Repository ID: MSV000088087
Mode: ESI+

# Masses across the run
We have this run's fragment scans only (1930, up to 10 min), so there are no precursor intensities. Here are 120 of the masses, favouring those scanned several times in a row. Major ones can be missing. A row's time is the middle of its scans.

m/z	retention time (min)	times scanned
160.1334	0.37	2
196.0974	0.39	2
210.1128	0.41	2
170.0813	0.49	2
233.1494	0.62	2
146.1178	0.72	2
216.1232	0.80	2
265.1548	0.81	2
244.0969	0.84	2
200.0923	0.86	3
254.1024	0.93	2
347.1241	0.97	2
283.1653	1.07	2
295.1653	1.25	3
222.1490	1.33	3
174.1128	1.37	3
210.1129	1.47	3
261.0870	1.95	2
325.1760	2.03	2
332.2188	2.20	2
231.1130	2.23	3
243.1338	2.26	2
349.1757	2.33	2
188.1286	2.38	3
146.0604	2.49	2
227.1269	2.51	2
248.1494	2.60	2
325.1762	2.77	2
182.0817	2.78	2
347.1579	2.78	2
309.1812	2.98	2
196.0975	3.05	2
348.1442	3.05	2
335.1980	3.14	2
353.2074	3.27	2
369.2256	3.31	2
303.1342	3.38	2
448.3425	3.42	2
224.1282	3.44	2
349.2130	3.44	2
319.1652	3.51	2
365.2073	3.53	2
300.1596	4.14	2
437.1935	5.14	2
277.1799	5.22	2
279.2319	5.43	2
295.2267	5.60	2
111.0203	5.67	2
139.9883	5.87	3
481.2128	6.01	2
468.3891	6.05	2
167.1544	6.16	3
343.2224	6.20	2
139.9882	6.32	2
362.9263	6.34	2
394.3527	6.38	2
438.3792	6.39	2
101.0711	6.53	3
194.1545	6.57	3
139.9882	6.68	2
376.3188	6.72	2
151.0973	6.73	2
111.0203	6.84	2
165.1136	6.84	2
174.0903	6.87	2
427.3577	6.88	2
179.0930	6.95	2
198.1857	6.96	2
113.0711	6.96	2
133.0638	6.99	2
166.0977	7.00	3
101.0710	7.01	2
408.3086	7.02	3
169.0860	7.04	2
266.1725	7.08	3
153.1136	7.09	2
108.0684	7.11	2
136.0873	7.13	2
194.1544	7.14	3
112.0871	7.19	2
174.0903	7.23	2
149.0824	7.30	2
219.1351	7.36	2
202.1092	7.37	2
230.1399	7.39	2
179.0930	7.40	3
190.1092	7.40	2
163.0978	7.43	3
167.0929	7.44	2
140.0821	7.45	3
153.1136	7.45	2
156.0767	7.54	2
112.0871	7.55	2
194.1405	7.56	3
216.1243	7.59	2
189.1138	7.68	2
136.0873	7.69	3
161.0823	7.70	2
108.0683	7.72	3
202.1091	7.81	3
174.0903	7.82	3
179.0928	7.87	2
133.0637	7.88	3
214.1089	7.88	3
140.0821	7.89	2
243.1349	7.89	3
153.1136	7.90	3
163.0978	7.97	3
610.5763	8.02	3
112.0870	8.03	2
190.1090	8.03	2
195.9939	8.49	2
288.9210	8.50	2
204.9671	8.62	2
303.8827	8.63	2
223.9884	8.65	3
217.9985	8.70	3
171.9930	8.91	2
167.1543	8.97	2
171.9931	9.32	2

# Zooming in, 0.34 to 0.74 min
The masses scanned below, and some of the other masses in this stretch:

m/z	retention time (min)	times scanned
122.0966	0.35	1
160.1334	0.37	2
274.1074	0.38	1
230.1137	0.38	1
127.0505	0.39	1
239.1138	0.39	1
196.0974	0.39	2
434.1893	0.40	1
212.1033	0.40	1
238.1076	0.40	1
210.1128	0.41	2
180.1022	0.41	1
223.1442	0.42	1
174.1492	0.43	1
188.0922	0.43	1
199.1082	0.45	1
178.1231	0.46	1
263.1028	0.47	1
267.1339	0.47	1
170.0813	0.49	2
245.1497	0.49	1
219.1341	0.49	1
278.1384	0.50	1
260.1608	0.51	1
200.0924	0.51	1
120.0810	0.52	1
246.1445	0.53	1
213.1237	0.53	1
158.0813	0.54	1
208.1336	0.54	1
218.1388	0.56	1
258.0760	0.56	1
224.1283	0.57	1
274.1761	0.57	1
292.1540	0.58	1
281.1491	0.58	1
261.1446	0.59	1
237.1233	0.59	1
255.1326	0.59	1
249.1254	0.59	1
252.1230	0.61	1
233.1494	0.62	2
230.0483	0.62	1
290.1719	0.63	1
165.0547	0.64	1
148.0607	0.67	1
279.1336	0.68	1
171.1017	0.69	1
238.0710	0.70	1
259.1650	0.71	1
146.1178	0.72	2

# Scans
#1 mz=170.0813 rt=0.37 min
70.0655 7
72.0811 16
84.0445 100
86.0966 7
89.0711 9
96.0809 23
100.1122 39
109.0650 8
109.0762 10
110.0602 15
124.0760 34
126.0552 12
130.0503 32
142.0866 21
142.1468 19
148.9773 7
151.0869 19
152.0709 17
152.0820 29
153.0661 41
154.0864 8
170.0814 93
Composition C8H12NO3+; not identified further. (p = 0.99).
Annotated peaks:
  170.0814: C8H12NO3+ (precursor)
  152.0709: C8H10NO2+ loss of H2O
  142.0866: C7H12NO2+ loss of CO
  130.0503: C5H8NO3+ loss of C3H4
  126.0552: C6H8NO2+ loss of C2H4O
  124.0760: C7H10NO+ loss of CH2O2
  110.0602: C6H8NO+ loss of C2H4O2
  109.0650: C7H9O+ loss of CH3NO2
  96.0809: C6H10N+ loss of C2H2O3
  86.0966: C5H12N+ loss of C3O3
  84.0445: C4H6NO+ loss of C4H6O2
  72.0811: C4H10N+ loss of C4H2O3
  70.0655: C4H8N+

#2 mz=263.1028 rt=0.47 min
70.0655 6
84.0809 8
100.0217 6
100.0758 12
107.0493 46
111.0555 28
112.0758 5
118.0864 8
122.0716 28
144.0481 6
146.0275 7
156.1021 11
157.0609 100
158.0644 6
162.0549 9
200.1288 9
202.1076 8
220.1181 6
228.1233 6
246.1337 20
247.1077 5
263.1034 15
Ion formula probably C13H15N2O4+. (p = 0.64).
Annotated peaks:
  263.1034: C13H15N2O4+ (precursor)
  162.0549: C9H8NO2+
  157.0609: C6H9N2O3+
  112.0758: C6H10NO+
  111.0555: C5H7N2O+
  107.0493: C7H7O+
  100.0758: C5H10NO+
  84.0809: C5H10N+
  70.0655: C4H8N+

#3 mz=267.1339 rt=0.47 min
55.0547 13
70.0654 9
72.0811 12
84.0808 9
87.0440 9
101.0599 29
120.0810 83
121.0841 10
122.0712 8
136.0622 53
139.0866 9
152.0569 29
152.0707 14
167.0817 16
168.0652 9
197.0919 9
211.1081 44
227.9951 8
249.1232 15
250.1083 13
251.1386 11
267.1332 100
Ion formula probably C13H19N2O4+. (p = 0.59).
Chance of each structure for C13H18N2O4 [M+H]+:
  H-Thr-Phe-OH, CC(O)C(N)C(=O)NC(Cc1ccccc1)C(=O)O: 0.14
  NCC(O)CC(=O)NC(Cc1ccccc1)C(=O)O (in silico): 0.03
  not listed: 0.83
Annotated peaks:
  267.1332: C13H19N2O4+ (precursor)
  250.1083: C13H16NO4+ loss of NH3
  249.1232: C13H17N2O3+ loss of H2O
  211.1081: C10H15N2O3+ loss of C3H4O
  197.0919: C9H13N2O3+ loss of C4H6O
  168.0652: C8H10NO3+ loss of C5H9NO
  167.0817: C8H11N2O2+
  152.0707: C8H10NO2+
  139.0866: C7H11N2O+
  120.0810: C8H10N+
  101.0599: C5H9O2+
  87.0440: C4H7O2+
  84.0808: C5H10N+
  72.0811: C4H10N+
  70.0654: C4H8N+
  55.0547: C4H7+

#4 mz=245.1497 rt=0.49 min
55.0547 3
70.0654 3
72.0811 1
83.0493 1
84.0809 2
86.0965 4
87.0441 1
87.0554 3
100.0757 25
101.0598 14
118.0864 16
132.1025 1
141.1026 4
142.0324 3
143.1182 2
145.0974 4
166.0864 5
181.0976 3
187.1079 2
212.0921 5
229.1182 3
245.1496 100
Composition C11H21N2O4+; not identified further. (p = 0.99). Likely class: Carboxylic acids and derivatives.
Annotated peaks:
  245.1496: C11H21N2O4+ (precursor)
  229.1182: C10H17N2O4+ loss of CH4
  187.1079: C8H15N2O3+ loss of C3H6O
  181.0976: C9H13N2O2+
  166.0864: C9H12NO2+
  145.0974: C6H13N2O2+
  143.1182: C7H15N2O+
  141.1026: C7H13N2O+
  132.1025: C6H14NO2+
  118.0864: C5H12NO2+
  101.0598: C5H9O2+
  100.0757: C5H10NO+
  87.0554: C3H7N2O+
  87.0441: C4H7O2+
  86.0965: C5H12N+
  84.0809: C5H10N+
  83.0493: C5H7O+
  72.0811: C4H10N+
  70.0654: C4H8N+
  55.0547: C4H7+

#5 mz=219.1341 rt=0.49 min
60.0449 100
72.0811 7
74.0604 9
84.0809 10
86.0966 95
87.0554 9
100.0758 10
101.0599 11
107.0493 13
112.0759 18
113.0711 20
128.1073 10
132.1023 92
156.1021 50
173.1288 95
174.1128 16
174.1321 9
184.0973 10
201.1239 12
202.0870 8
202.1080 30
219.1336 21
Likely formula C9H18N2O4 ([M+H]+, ion C9H19N2O4+). (p = 0.99). Likely class: Carboxylic acids and derivatives.
Chance of each structure for C9H18N2O4 [M+H]+:
  Ser-Ile, CCC(C)C(NC(=O)C(N)CO)C(=O)O: 0.06
  Serylleucine, CC(C)CC(NC(=O)C(N)CO)C(=O)O: 0.05
  not listed: 0.89
Annotated peaks:
  219.1336: C9H19N2O4+ (precursor)
  202.1080: C9H16NO4+ loss of NH3
  201.1239: C9H17N2O3+ loss of H2O
  184.0973: C9H14NO3+ loss of H2O + NH3
  174.1128: C8H16NO3+ loss of CH3NO
  173.1288: C8H17N2O2+ loss of CH2O2
  156.1021: C8H14NO2+ loss of CH5NO2
  132.1023: C6H14NO2+ loss of C3H5NO2
  128.1073: C7H14NO+ loss of C2H5NO3
  113.0711: C5H9N2O+
  112.0759: C6H10NO+
  107.0493: C7H7O+
  101.0599: C5H9O2+
  100.0758: C5H10NO+
  87.0554: C3H7N2O+
  86.0966: C5H12N+
  84.0809: C5H10N+
  74.0604: C3H8NO+
  72.0811: C4H10N+
  60.0449: C2H6NO+

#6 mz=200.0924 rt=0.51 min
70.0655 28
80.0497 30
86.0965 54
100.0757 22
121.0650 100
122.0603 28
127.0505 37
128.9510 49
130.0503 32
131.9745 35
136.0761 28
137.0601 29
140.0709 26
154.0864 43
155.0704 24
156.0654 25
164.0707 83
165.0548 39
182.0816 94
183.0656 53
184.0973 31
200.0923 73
Composition C9H14NO4+; not identified further. (p = 0.92).
Annotated peaks:
  200.0923: C9H14NO4+ (precursor)
  183.0656: C9H11O4+ loss of NH3
  182.0816: C9H12NO3+ loss of H2O
  165.0548: C9H9O3+ loss of H2O + NH3
  164.0707: C9H10NO2+ loss of 2 H2O
  156.0654: C7H10NO3+ loss of C2H4O
  155.0704: C8H11O3+ loss of CH3NO
  154.0864: C8H12NO2+ loss of CH2O2
  140.0709: C7H10NO2+ loss of C2H4O2
  137.0601: C8H9O2+ loss of CH5NO2
  136.0761: C8H10NO+ loss of CH2O2 + H2O
  130.0503: C5H8NO3+ loss of C4H6O
  122.0603: C7H8NO+ loss of C2H6O3
  121.0650: C8H9O+ loss of CH5NO3
  100.0757: C5H10NO+
  86.0965: C5H12N+
  80.0497: C5H6N+
  70.0655: C4H8N+

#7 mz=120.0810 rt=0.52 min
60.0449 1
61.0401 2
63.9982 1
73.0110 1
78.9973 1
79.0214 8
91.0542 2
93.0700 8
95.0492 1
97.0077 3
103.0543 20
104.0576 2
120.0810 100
Composition C8H10N+; not identified further. This scan alone may not settle the call. (p = 0.97).
Annotated peaks:
  120.0810: C8H10N+ (precursor)
  103.0543: C8H7+ loss of NH3
  93.0700: C7H9+ loss of HCN
  91.0542: C7H7+ loss of CH3N

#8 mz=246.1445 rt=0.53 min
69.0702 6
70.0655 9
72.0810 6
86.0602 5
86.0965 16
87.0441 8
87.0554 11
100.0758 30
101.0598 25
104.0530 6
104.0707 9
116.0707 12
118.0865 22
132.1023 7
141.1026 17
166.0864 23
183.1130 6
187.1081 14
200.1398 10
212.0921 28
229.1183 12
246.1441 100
Likely formula C10H19N3O4 ([M+H]+, ion C10H20N3O4+). (p = 0.98). Likely class: Carboxylic acids and derivatives.
Chance of each structure for C10H19N3O4 [M+H]+:
  Asparaginyl-Isoleucine, CCC(C)C(NC(=O)C(N)CC(N)=O)C(=O)O: 0.06
  Asn-Leu, CC(C)CC(NC(=O)C(N)CC(N)=O)C(=O)O: 0.05
  not listed: 0.89
Annotated peaks:
  246.1441: C10H20N3O4+ (precursor)
  229.1183: C10H17N2O4+ loss of NH3
  200.1398: C9H18N3O2+ loss of CH2O2
  187.1081: C8H15N2O3+ loss of C2H5NO
  183.1130: C9H15N2O2+ loss of CH5NO2
  166.0864: C9H12NO2+
  141.1026: C7H13N2O+
  132.1023: C6H14NO2+
  118.0865: C5H12NO2+
  116.0707: C5H10NO2+
  104.0707: C4H10NO2+
  101.0598: C5H9O2+
  100.0758: C5H10NO+
  87.0554: C3H7N2O+
  87.0441: C4H7O2+
  86.0965: C5H12N+
  86.0602: C4H8NO+
  72.0810: C4H10N+
  70.0655: C4H8N+
  69.0702: C5H9+

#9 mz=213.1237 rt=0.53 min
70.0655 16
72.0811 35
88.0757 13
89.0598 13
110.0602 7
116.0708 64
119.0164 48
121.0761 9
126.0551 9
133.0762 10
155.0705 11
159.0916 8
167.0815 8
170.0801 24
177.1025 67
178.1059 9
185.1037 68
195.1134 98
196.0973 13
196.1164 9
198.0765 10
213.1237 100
Likely formula C10H16N2O3 ([M+H]+, ion C10H17N2O3+). (p = 0.97).
Chance of each structure for C10H16N2O3 [M+H]+:
  OCCc1cnc(CCO)c(CCO)n1 (in silico): 0.16
  not listed: 0.84
Annotated peaks:
  213.1237: C10H17N2O3+ (precursor)
  196.0973: C10H14NO3+ loss of NH3
  195.1134: C10H15N2O2+ loss of H2O
  177.1025: C10H13N2O+ loss of 2 H2O
  167.0815: C8H11N2O2+ loss of C2H6O
  159.0916: C10H11N2+ loss of 3 H2O
  155.0705: C8H11O3+ loss of C2H6N2
  133.0762: C8H9N2+
  126.0551: C6H8NO2+ loss of C4H9NO
  121.0761: C7H9N2+ loss of C3H8O3
  116.0708: C5H10NO2+ loss of C5H7NO
  110.0602: C6H8NO+
  89.0598: C4H9O2+
  88.0757: C4H10NO+
  72.0811: C4H10N+
  70.0655: C4H8N+

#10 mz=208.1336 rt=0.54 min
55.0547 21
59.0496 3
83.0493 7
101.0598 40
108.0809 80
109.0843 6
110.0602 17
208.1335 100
Composition C12H18NO2+; not identified further. (p = 1.00).
Annotated peaks:
  208.1335: C12H18NO2+ (precursor)
  110.0602: C6H8NO+ loss of C6H10O
  108.0809: C7H10N+
  101.0598: C5H9O2+
  83.0493: C5H7O+
  59.0496: C3H7O+
  55.0547: C4H7+

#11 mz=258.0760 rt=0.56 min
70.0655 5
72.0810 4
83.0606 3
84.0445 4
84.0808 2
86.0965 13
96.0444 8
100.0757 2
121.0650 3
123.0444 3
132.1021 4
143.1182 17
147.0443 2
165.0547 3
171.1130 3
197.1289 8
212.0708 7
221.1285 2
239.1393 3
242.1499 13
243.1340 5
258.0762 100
Precursor loses CH2O2 to 212.0708. Low-mass fragments fit 132.1021 C6H14NO2+, 123.0444 C7H7O2+, 121.0650 C8H9O+, 100.0757 C5H10NO+, 96.0444 C5H6NO+, 84.0445 C4H6NO+, 83.0606 C4H7N2+, 72.0810 C4H10N+, 70.0655 C4H8N+. Possible markers: 84.0445 (glutamate or glutamine fragment), 70.0655 (proline immonium).

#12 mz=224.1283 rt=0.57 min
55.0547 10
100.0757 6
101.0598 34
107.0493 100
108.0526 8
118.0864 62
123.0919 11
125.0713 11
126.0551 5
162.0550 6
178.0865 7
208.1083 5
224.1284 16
Composition C12H18NO3+; not identified further. (p = 0.99).
Annotated peaks:
  224.1284: C12H18NO3+ (precursor)
  178.0865: C10H12NO2+ loss of C2H6O
  162.0550: C9H8NO2+
  126.0551: C6H8NO2+ loss of C6H10O
  118.0864: C5H12NO2+
  107.0493: C7H7O+
  101.0598: C5H9O2+
  100.0757: C5H10NO+
  55.0547: C4H7+

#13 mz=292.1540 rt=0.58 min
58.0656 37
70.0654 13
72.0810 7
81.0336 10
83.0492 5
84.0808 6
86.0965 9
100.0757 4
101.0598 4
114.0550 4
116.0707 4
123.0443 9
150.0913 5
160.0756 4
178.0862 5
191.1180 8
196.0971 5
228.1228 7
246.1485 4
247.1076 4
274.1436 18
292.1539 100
Ion formula probably C16H22NO4+. (p = 0.87).
Annotated peaks:
  292.1539: C16H22NO4+ (precursor)
  274.1436: C16H20NO3+ loss of H2O
  246.1485: C15H20NO2+ loss of CH2O2
  228.1228: C11H18NO4+ loss of C5H4
  196.0971: C10H14NO3+ loss of C6H8O
  178.0862: C10H12NO2+
  160.0756: C10H10NO+
  150.0913: C9H12NO+
  123.0443: C7H7O2+
  116.0707: C5H10NO2+
  114.0550: C5H8NO2+
  101.0598: C5H9O2+
  100.0757: C5H10NO+
  86.0965: C5H12N+
  84.0808: C5H10N+
  83.0492: C5H7O+
  81.0336: C5H5O+
  72.0810: C4H10N+
  70.0654: C4H8N+
  58.0656: C3H8N+

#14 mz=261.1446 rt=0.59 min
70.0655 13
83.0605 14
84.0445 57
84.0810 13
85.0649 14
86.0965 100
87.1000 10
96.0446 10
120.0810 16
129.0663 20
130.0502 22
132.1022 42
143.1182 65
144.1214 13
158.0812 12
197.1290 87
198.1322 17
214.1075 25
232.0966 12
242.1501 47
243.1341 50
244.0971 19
Likely formula C11H20N2O5 ([M+H]+, ion C11H21N2O5+). (p = 0.92). Likely class: Carboxylic acids and derivatives.
Chance of each structure for C11H20N2O5 [M+H]+:
  Glu-Leu, CC(C)CC(NC(=O)C(N)CCC(=O)O)C(=O)O: 0.18
  glutamylisoleucine, CCC(C)C(NC(=O)C(N)CCC(=O)O)C(=O)O: 0.10
  not listed: 0.72
Annotated peaks:
  243.1341: C11H19N2O4+ loss of H2O
  214.1075: C10H16NO4+ loss of CH5NO
  197.1290: C10H17N2O2+ loss of CH2O2 + H2O
  158.0812: C7H12NO3+
  143.1182: C7H15N2O+
  132.1022: C6H14NO2+
  130.0502: C5H8NO3+
  129.0663: C5H9N2O2+
  120.0810: C8H10N+
  96.0446: C5H6NO+
  86.0965: C5H12N+
  85.0649: C5H9O+
  84.0810: C5H10N+
  84.0445: C4H6NO+
  83.0605: C4H7N2+
  70.0655: C4H8N+

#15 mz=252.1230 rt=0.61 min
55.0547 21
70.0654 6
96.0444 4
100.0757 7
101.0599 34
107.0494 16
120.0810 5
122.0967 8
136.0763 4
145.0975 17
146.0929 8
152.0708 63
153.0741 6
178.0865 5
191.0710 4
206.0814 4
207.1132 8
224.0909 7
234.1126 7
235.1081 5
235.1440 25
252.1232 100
Composition C13H18NO4+; not identified further. (p = 0.99).
Annotated peaks:
  252.1232: C13H18NO4+ (precursor)
  234.1126: C13H16NO3+ loss of H2O
  206.0814: C11H12NO3+ loss of C2H6O
  191.0710: C11H11O3+ loss of C2H7NO
  178.0865: C10H12NO2+ loss of C3H6O2
  152.0708: C8H10NO2+
  136.0763: C8H10NO+
  122.0967: C8H12N+
  120.0810: C8H10N+
  107.0494: C7H7O+
  101.0599: C5H9O2+
  100.0757: C5H10NO+
  96.0444: C5H6NO+
  70.0654: C4H8N+
  55.0547: C4H7+

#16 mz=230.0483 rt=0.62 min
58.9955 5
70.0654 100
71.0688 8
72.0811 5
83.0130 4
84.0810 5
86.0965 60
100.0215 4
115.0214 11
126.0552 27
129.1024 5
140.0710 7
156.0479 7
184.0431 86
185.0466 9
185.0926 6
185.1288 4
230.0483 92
Likely formula C9H11NO4S ([M+H]+, ion C9H12NO4S+). (p = 0.79). Likely class: Carboxylic acids and derivatives.
Chance of each structure for C9H11NO4S [M+H]+:
  CC1=C(C)C(=O)N(C(CS)C(=O)O)C1=O (in silico): 0.07
  CC1=C(O)C(=O)C2(C)SCC(C(=O)O)N12: 0.05
  not listed: 0.88
Annotated peaks:
  230.0483: C9H12NO4S+ (precursor)
  184.0431: C8H10NO2S+ loss of CH2O2
  156.0479: C7H10NOS+ loss of C2H2O3
  140.0710: C7H10NO2+ loss of C2H2O2S
  126.0552: C6H8NO2+
  115.0214: C5H7OS+
  100.0215: C4H6NS+
  84.0810: C5H10N+
  83.0130: C4H3O2+
  70.0654: C4H8N+
  58.9955: C2H3S+

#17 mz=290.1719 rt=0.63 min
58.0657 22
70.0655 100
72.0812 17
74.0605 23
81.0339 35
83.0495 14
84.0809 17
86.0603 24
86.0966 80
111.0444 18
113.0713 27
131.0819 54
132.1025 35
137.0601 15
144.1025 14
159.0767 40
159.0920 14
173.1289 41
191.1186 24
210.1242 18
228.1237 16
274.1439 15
Ion formula probably C12H24N3O5+. (p = 0.81).
Chance of each structure for C12H23N3O5 [M+H]+:
  Ser-Ala-Ile, CCC(C)C(NC(=O)C(C)NC(=O)C(N)CO)C(=O)O: 0.14
  Ala-Ser-Ile, CCC(C)C(NC(=O)C(CO)NC(=O)C(C)N)C(=O)O: 0.05
  Thr-Gly-Leu, CC(C)CC(NC(=O)CNC(=O)C(N)C(C)O)C(=O)O: 0.05
  Thr-Gly-Ile, CCC(C)C(NC(=O)CNC(=O)C(N)C(C)O)C(=O)O: 0.04
  not listed: 0.72
Annotated peaks:
  228.1237: C11H18NO4+ loss of CH6N2O
  210.1242: C10H16N3O2+
  191.1186: C11H15N2O+
  173.1289: C8H17N2O2+
  159.0920: C10H11N2+
  159.0767: C6H11N2O3+
  144.1025: C7H14NO2+
  137.0601: C8H9O2+
  132.1025: C6H14NO2+
  131.0819: C5H11N2O2+
  113.0713: C5H9N2O+
  111.0444: C6H7O2+
  86.0966: C5H12N+
  86.0603: C4H8NO+
  84.0809: C5H10N+
  83.0495: C5H7O+
  81.0339: C5H5O+
  74.0605: C3H8NO+
  72.0812: C4H10N+
  70.0655: C4H8N+
  58.0657: C3H8N+

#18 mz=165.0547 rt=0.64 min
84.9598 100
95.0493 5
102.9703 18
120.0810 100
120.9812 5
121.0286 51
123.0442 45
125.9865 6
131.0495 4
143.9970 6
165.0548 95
Precursor loses C2H2O to 123.0442. Low-mass fragments fit 123.0442 C7H7O2+, 95.0493 C6H7O+.

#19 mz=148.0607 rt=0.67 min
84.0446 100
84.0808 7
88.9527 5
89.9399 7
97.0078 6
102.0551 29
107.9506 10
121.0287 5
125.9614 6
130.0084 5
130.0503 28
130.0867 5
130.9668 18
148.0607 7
[M+H]+ of C5H9NO4; a weak lead is glutamic acid, NC(CCC(=O)O)C(=O)O or something close to it. (p = 0.67). Likely class: Carboxylic acids and derivatives.
Chance of each structure for C5H9NO4 [M+H]+:
  glutamic acid, NC(CCC(=O)O)C(=O)O: 0.46
  not listed: 0.54
Annotated peaks:
  148.0607: C5H10NO4+ (precursor)
  130.0503: C5H8NO3+ loss of H2O
  102.0551: C4H8NO2+ loss of CH2O2
  84.0446: C4H6NO+ loss of CH2O2 + H2O

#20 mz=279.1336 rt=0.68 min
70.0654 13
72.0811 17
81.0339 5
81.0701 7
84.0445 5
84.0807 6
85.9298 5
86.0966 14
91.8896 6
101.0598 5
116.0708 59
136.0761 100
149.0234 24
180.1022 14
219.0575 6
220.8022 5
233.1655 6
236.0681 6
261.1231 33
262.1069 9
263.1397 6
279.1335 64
Likely formula C14H18N2O4 ([M+H]+, ion C14H19N2O4+). (p = 0.94). Likely class: Carboxylic acids and derivatives.
Annotated peaks:
  279.1335: C14H19N2O4+ (precursor)
  262.1069: C14H16NO4+ loss of NH3
  261.1231: C14H17N2O3+ loss of H2O
  180.1022: C10H14NO2+ loss of C4H5NO2
  149.0234: C8H5O3+
  136.0761: C8H10NO+
  116.0708: C5H10NO2+
  101.0598: C5H9O2+
  86.0966: C5H12N+
  84.0807: C5H10N+
  84.0445: C4H6NO+
  81.0701: C6H9+
  81.0339: C5H5O+
  72.0811: C4H10N+
  70.0654: C4H8N+

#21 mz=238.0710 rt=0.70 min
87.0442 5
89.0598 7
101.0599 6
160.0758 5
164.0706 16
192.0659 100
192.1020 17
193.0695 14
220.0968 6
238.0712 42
Likely formula C11H11NO5 ([M+H]+, ion C11H12NO5+). (p = 0.93).
Annotated peaks:
  238.0712: C11H12NO5+ (precursor)
  192.0659: C10H10NO3+ loss of CH2O2
  164.0706: C9H10NO2+ loss of C2H2O3
  160.0758: C10H10NO+ loss of CH2O4
  101.0599: C5H9O2+
  87.0442: C4H7O2+

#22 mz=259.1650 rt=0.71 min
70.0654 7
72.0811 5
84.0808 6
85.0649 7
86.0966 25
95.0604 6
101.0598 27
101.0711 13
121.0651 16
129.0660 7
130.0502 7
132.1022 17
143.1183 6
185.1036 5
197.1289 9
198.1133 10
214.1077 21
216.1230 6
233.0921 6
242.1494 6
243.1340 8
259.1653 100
Composition C12H23N2O4+; not identified further. (p = 0.99). Likely class: Carboxylic acids and derivatives.
Annotated peaks:
  259.1653: C12H23N2O4+ (precursor)
  243.1340: C11H19N2O4+ loss of CH4
  216.1230: C10H18NO4+ loss of C2H5N
  214.1077: C10H16NO4+ loss of C2H7N
  198.1133: C10H16NO3+ loss of C2H7NO
  197.1289: C10H17N2O2+ loss of C2H6O2
  143.1183: C7H15N2O+
  132.1022: C6H14NO2+
  130.0502: C5H8NO3+
  129.0660: C5H9N2O2+
  121.0651: C8H9O+
  101.0711: C4H9N2O+
  101.0598: C5H9O2+
  95.0604: C5H7N2+
  86.0966: C5H12N+
  85.0649: C5H9O+
  84.0808: C5H10N+
  72.0811: C4H10N+
  70.0654: C4H8N+

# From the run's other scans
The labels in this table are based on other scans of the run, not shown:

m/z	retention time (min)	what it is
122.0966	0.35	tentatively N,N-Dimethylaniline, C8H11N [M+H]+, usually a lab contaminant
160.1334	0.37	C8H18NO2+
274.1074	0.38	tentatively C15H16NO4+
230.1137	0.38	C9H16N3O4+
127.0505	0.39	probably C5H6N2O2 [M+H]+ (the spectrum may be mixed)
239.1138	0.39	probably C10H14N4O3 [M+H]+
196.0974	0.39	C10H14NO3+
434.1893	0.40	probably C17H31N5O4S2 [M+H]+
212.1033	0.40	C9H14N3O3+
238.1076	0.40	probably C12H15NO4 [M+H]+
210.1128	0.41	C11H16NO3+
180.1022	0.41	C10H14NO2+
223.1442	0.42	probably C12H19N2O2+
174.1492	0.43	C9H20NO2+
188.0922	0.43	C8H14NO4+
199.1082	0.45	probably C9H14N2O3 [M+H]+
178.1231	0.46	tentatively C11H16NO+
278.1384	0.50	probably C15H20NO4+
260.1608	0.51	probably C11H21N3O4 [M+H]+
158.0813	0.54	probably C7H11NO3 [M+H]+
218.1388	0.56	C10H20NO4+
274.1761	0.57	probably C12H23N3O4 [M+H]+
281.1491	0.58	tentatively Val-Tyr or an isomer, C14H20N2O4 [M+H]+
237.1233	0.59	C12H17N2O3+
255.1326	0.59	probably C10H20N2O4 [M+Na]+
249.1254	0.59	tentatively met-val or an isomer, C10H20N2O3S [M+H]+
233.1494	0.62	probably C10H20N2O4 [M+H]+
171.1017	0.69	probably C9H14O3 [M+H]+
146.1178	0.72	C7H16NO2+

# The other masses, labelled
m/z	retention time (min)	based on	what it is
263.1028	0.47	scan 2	tentatively C13H15N2O4+
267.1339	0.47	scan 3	tentatively C13H19N2O4+
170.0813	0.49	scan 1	C8H12NO3+
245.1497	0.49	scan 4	C11H21N2O4+
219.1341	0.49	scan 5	probably C9H18N2O4 [M+H]+
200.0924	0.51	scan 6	C9H14NO4+
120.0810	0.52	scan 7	probably C8H10N+
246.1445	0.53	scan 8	probably C10H19N3O4 [M+H]+
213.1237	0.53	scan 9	probably C10H16N2O3 [M+H]+
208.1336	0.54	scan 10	C12H18NO2+
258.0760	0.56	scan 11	no label
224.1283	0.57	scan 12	C12H18NO3+
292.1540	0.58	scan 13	tentatively C16H22NO4+
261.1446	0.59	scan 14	probably C11H20N2O5 [M+H]+
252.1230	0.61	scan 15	C13H18NO4+
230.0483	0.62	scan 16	probably C9H11NO4S [M+H]+
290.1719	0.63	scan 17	tentatively C12H24N3O5+
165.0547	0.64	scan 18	no label
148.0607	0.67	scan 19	tentatively glutamic acid or an isomer, C5H9NO4 [M+H]+
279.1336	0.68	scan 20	probably C14H18N2O4 [M+H]+
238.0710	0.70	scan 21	probably C11H11NO5 [M+H]+
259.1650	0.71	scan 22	C12H23N2O4+